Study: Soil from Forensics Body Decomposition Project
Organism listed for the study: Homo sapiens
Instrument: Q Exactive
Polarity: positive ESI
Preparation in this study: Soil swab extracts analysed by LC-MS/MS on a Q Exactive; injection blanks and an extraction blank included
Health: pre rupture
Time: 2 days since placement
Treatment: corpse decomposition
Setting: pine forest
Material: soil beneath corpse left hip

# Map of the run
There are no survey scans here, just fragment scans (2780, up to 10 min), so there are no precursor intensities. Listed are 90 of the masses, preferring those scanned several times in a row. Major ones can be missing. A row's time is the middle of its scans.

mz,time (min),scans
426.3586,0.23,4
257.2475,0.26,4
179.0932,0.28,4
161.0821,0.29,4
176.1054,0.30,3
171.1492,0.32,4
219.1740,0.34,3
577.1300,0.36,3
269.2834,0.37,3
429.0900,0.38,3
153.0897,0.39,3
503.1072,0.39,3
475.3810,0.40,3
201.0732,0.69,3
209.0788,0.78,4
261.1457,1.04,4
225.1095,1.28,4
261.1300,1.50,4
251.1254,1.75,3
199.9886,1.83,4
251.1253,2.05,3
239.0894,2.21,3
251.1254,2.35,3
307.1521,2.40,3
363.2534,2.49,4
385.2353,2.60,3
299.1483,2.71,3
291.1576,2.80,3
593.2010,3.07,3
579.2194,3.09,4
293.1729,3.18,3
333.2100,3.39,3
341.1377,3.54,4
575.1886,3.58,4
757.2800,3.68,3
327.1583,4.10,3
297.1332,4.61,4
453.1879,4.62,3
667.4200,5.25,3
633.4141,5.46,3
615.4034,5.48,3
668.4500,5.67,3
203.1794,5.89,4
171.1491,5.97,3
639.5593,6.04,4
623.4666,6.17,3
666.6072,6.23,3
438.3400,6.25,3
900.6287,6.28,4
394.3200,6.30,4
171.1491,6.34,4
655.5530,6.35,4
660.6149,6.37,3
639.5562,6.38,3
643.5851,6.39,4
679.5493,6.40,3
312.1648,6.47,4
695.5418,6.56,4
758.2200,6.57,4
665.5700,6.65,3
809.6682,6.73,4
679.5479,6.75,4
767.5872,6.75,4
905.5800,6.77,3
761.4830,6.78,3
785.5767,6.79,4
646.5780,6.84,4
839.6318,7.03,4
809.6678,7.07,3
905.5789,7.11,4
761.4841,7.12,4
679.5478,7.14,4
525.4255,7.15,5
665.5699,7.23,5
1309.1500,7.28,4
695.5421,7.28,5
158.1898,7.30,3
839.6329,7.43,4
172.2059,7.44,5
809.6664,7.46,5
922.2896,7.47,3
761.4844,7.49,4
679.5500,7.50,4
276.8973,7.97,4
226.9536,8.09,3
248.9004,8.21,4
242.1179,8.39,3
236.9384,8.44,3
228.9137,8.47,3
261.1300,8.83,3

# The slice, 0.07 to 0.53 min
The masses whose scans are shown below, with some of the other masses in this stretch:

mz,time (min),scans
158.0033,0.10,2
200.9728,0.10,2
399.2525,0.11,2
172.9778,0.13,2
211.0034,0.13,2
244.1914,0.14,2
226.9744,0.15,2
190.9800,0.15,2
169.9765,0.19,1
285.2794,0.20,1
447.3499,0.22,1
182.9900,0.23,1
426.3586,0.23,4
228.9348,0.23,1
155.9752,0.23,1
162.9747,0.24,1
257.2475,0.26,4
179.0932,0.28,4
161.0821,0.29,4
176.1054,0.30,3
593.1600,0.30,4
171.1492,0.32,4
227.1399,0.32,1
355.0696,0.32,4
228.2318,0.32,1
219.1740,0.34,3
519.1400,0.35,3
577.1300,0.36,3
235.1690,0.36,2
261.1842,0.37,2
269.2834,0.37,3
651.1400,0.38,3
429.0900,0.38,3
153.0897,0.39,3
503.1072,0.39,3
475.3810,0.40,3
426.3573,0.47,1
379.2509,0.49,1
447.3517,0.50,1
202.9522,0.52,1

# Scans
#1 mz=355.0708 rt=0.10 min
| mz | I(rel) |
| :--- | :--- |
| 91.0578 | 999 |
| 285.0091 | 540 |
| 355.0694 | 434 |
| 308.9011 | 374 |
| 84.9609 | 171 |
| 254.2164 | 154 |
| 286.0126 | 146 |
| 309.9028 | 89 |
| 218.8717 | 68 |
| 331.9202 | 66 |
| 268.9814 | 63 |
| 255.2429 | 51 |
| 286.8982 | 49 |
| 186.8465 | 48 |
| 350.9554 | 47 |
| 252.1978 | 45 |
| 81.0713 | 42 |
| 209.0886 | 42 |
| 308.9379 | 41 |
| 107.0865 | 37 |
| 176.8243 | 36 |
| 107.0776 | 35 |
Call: Reads as siloxane background ion. A better scan would help confirm this. (p = 0.87)

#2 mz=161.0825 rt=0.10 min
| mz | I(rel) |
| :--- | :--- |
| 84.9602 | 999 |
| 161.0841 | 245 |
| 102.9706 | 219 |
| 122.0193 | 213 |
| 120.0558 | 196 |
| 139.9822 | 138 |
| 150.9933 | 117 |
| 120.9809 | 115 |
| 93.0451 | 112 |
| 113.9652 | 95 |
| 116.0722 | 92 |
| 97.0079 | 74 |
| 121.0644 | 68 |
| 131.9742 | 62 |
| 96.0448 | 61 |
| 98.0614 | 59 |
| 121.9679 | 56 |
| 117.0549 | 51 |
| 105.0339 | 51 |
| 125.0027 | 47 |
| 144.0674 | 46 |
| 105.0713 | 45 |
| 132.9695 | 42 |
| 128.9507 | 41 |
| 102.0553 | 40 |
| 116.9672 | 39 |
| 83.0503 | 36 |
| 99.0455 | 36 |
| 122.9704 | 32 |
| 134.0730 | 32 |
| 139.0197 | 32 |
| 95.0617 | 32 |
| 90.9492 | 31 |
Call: Ion formula probably C8H9N4+. A better scan would help confirm this. Some main peaks are unassigned, so the spectrum may be mixed.

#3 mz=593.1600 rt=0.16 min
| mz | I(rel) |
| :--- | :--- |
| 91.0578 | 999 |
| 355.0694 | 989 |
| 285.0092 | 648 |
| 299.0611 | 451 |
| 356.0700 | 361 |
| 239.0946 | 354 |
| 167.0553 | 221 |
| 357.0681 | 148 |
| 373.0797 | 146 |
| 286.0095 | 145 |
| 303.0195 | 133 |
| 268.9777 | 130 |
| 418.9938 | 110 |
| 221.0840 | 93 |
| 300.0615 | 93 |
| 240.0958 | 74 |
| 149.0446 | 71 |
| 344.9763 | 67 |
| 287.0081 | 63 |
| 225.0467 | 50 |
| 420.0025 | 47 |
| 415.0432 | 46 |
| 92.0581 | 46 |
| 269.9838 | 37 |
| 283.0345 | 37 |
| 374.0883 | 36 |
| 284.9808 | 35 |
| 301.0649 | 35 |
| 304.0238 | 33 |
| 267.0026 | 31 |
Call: Reads as siloxane background ion. (p = 0.95)

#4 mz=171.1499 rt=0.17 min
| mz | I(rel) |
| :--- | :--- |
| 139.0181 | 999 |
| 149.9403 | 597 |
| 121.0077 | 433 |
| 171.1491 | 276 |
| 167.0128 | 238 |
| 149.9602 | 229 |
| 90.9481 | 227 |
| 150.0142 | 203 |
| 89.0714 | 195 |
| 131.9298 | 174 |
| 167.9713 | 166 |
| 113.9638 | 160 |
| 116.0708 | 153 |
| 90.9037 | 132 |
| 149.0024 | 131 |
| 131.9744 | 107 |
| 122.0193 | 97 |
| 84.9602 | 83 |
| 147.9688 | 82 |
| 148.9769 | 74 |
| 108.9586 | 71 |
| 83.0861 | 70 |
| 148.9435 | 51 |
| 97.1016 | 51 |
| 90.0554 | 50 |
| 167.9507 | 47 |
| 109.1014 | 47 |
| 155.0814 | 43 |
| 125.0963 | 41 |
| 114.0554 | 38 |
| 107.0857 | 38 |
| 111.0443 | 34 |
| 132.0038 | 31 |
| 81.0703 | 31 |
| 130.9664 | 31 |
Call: Ion formula probably C9H19N2O+. A better scan would help confirm this. Some main peaks are unassigned, so the spectrum may be mixed.

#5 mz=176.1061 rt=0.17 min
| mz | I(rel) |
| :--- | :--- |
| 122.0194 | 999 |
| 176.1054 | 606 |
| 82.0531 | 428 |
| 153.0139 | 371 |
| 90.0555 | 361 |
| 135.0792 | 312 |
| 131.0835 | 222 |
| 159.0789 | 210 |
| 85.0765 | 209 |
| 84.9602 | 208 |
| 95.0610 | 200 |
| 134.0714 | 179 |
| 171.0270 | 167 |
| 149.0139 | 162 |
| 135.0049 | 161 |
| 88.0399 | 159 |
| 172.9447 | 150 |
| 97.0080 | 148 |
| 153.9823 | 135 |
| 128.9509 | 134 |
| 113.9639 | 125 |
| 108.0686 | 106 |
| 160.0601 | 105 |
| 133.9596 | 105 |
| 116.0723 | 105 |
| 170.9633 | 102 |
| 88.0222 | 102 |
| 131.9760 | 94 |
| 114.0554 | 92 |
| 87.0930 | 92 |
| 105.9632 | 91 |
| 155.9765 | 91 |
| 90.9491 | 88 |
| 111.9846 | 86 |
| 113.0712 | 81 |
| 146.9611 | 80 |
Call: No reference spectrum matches. No confident formula. Mass differences fit NH3 to 159.0789. Low-mass fragments fit 134.0714 C7H8N3+.

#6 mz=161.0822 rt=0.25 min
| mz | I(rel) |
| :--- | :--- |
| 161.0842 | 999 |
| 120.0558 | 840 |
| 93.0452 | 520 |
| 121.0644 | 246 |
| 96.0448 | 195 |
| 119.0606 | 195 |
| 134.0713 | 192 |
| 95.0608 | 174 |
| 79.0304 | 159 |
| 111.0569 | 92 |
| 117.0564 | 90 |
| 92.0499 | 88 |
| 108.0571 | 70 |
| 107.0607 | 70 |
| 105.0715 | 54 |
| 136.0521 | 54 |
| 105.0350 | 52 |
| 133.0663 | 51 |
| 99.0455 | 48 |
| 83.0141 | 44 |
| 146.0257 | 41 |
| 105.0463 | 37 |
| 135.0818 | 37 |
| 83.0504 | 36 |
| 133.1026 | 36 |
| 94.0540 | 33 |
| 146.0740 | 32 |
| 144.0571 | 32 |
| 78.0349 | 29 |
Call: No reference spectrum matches. Tentative formulas, best first: C8H9N4+ 0.92. The first would be C8H8N4 as [M+H]+. If C8H9N4+: fragments: 134.0713 C7H8N3+, 120.0558 C6H6N3+, 119.0606 C7H7N2+, 107.0607 C6H7N2+, 95.0608 C5H7N2+, 93.0452 C5H5N2+, 92.0499 C6H6N+. Mass differences fit HCN to 134.0713.

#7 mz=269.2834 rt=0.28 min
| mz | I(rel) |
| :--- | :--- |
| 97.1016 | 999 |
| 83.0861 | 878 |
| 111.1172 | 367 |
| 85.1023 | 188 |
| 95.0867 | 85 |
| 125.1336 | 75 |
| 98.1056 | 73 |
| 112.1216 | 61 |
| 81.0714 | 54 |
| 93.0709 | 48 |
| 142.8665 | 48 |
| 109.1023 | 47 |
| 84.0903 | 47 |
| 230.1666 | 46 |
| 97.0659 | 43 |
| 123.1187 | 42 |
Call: Ion formula probably C18H37O+. This spectrum alone may not be enough to confirm it. (p = 0.77).
Assigned peaks:
- m/z 83.0861 C6H11+
- m/z 97.1016 C7H13+
- m/z 109.1023 C8H13+
- m/z 111.1172 C8H15+
- m/z 125.1336 C9H17+

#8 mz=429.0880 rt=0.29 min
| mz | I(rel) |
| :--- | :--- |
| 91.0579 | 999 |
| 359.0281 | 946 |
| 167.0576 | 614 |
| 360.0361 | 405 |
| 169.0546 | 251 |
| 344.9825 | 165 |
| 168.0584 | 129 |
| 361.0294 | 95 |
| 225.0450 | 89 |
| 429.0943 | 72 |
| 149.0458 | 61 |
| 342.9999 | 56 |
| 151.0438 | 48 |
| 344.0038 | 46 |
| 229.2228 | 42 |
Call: Reads as siloxane background ion. (p = 0.95)

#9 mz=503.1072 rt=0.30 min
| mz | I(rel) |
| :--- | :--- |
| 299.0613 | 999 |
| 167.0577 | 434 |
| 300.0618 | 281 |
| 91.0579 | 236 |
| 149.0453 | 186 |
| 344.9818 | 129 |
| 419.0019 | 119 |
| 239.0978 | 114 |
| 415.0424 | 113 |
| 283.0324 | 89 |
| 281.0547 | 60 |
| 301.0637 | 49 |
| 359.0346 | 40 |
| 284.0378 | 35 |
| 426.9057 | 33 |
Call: Reads as siloxane background ion. (p = 0.95)

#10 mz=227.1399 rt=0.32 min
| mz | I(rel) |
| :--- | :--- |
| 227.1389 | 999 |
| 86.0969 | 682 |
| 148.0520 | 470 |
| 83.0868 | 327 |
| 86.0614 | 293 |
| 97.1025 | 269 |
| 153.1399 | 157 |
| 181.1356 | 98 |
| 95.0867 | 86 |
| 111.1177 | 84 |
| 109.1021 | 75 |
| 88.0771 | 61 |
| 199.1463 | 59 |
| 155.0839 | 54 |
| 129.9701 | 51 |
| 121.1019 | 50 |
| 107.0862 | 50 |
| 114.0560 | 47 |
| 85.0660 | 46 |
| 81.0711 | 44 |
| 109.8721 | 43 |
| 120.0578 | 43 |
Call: C11H19N2O3+; most likely C11H18N2O3 as [M+H]+. No structure assigned. (p = 0.74). Class: Carboxylic acids and derivatives.
Assigned peaks:
- m/z 86.0969 C5H12N+
- m/z 107.0862 C8H11+
- m/z 109.1021 C8H13+
- m/z 111.1177 C8H15+
- m/z 114.0560 C5H8NO2+
- m/z 121.1019 C9H13+
- m/z 148.0520 C9H8O2+•
- m/z 227.1389 precursor

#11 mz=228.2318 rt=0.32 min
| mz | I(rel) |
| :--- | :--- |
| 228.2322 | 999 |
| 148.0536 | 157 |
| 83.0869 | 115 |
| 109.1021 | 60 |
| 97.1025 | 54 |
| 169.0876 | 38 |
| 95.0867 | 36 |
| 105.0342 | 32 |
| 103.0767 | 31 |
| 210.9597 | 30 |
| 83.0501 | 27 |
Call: Ion formula probably C14H30NO+.

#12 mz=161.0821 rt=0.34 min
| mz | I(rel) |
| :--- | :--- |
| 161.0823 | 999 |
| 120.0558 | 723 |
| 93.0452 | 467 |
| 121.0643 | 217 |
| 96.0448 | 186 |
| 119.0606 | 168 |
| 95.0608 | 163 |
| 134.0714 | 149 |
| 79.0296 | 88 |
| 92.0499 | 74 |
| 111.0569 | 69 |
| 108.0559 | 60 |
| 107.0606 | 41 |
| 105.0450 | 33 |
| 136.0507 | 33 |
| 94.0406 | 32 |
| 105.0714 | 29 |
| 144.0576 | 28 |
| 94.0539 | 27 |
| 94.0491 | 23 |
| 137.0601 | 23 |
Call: Ion formula C8H9N4+; adduct and structure open. (p = 0.97).
Assigned peaks:
- m/z 79.0296 C4H3N2+ loss of C4H6N2
- m/z 92.0499 C6H6N+ loss of C2H3N3
- m/z 93.0452 C5H5N2+ loss of C3H4N2
- m/z 94.0406 C4H4N3+ loss of C4H5N
- m/z 95.0608 C5H7N2+ loss of C3H2N2
- m/z 105.0450 C6H5N2+ loss of C2H4N2
- m/z 107.0606 C6H7N2+ loss of C2H2N2
- m/z 108.0559 C5H6N3+ loss of C3H3N
- m/z 119.0606 C7H7N2+ loss of CH2N2
- m/z 120.0558 C6H6N3+ loss of C2H3N
- m/z 121.0643 C6H7N3+•
- m/z 134.0714 C7H8N3+ loss of HCN
- m/z 161.0823 precursor

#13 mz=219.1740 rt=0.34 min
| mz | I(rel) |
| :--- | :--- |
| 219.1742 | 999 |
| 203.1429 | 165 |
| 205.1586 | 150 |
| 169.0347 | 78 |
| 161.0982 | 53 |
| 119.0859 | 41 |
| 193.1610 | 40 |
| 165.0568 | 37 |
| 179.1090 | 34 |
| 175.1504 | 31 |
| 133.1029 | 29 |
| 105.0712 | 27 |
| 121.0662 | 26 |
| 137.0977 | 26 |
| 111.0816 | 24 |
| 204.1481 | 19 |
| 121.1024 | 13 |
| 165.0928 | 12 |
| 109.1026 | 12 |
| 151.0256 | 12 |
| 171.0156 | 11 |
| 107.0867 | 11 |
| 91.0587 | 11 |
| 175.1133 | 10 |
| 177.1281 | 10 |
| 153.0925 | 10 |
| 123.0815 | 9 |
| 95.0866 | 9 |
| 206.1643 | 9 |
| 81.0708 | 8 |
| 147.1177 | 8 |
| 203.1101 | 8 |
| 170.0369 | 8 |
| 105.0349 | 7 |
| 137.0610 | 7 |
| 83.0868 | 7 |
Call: Ion formula probably C15H23O+.

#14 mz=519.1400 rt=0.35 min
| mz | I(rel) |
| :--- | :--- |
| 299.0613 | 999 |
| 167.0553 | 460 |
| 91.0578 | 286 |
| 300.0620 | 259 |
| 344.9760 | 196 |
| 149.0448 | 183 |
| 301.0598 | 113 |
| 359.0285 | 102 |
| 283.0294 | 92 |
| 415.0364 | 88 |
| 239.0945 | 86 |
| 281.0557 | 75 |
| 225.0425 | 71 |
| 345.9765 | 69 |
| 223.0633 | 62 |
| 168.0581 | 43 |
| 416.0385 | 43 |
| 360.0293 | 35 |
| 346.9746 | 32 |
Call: Reads as siloxane background ion. (p = 0.95)

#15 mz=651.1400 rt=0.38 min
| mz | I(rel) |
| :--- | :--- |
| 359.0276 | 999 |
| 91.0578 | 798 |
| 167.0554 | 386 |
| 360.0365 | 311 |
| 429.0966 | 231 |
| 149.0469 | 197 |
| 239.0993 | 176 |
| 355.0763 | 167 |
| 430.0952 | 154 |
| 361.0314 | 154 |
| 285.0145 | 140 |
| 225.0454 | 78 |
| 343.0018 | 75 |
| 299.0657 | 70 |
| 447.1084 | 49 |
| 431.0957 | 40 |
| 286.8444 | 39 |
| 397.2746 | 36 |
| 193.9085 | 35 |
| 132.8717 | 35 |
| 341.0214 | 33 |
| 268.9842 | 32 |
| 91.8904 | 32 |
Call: Reads as siloxane background ion. (p = 0.95)

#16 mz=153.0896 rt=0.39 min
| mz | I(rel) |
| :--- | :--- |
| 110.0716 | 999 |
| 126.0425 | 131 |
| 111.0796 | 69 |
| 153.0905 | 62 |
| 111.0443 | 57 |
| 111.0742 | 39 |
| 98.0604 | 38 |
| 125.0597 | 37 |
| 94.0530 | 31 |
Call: C9H13O2+; most likely C9H12O2 as [M+H]+. No structure assigned.

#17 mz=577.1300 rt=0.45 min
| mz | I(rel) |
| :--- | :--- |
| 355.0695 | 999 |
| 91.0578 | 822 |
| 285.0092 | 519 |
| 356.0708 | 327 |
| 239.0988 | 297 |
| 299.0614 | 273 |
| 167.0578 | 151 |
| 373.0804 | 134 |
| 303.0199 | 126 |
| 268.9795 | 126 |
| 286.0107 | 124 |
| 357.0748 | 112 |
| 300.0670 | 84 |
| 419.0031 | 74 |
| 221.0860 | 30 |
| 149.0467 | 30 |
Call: Reads as siloxane background ion. (p = 0.95)

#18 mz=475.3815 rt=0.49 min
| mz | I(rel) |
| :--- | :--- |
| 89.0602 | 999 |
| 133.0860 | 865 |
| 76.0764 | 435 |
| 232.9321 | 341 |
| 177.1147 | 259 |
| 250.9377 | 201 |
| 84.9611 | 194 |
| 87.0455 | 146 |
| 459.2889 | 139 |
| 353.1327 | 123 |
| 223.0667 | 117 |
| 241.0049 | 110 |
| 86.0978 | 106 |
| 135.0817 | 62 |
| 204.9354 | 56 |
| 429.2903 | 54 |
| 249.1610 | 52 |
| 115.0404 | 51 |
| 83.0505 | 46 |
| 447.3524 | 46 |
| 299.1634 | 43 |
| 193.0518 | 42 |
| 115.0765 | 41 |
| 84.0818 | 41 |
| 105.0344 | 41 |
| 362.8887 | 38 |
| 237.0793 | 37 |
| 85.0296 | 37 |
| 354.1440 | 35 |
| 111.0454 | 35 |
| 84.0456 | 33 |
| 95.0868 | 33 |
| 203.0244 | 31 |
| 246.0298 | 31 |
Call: Reads as siloxane background ion. A better scan would help confirm this. (p = 0.93)

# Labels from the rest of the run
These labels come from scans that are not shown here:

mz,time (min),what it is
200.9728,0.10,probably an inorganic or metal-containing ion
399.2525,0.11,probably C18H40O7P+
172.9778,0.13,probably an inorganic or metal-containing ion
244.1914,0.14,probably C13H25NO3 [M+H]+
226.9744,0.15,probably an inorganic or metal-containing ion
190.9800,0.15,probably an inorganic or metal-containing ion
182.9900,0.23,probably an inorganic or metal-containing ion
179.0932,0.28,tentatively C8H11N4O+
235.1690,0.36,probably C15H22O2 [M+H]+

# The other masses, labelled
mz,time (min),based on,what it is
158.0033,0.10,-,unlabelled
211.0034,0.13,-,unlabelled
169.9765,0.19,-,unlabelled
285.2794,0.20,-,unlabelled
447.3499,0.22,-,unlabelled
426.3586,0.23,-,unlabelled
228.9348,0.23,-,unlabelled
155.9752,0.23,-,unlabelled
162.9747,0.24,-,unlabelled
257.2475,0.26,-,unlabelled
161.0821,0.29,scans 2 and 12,tentatively C8H9N4+ (the spectrum may be mixed)
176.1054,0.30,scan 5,unlabelled
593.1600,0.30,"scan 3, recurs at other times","probably a siloxane background ion (perhaps background, or a peak's tail)"
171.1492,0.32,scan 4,tentatively C9H19N2O+ (the spectrum may be mixed)
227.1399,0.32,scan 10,probably C11H18N2O3 [M+H]+
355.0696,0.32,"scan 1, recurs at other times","probably a siloxane background ion (perhaps background, or a peak's tail)"
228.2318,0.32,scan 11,tentatively C14H30NO+
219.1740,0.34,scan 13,tentatively C15H23O+
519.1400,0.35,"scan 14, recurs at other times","probably a siloxane background ion (perhaps background, or a peak's tail)"
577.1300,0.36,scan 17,probably a siloxane background ion
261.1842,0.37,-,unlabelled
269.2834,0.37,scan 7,tentatively C18H37O+
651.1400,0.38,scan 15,probably a siloxane background ion
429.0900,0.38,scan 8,probably a siloxane background ion
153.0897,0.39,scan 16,probably C9H12O2 [M+H]+
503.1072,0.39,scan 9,probably a siloxane background ion
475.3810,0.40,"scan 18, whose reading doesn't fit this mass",unlabelled
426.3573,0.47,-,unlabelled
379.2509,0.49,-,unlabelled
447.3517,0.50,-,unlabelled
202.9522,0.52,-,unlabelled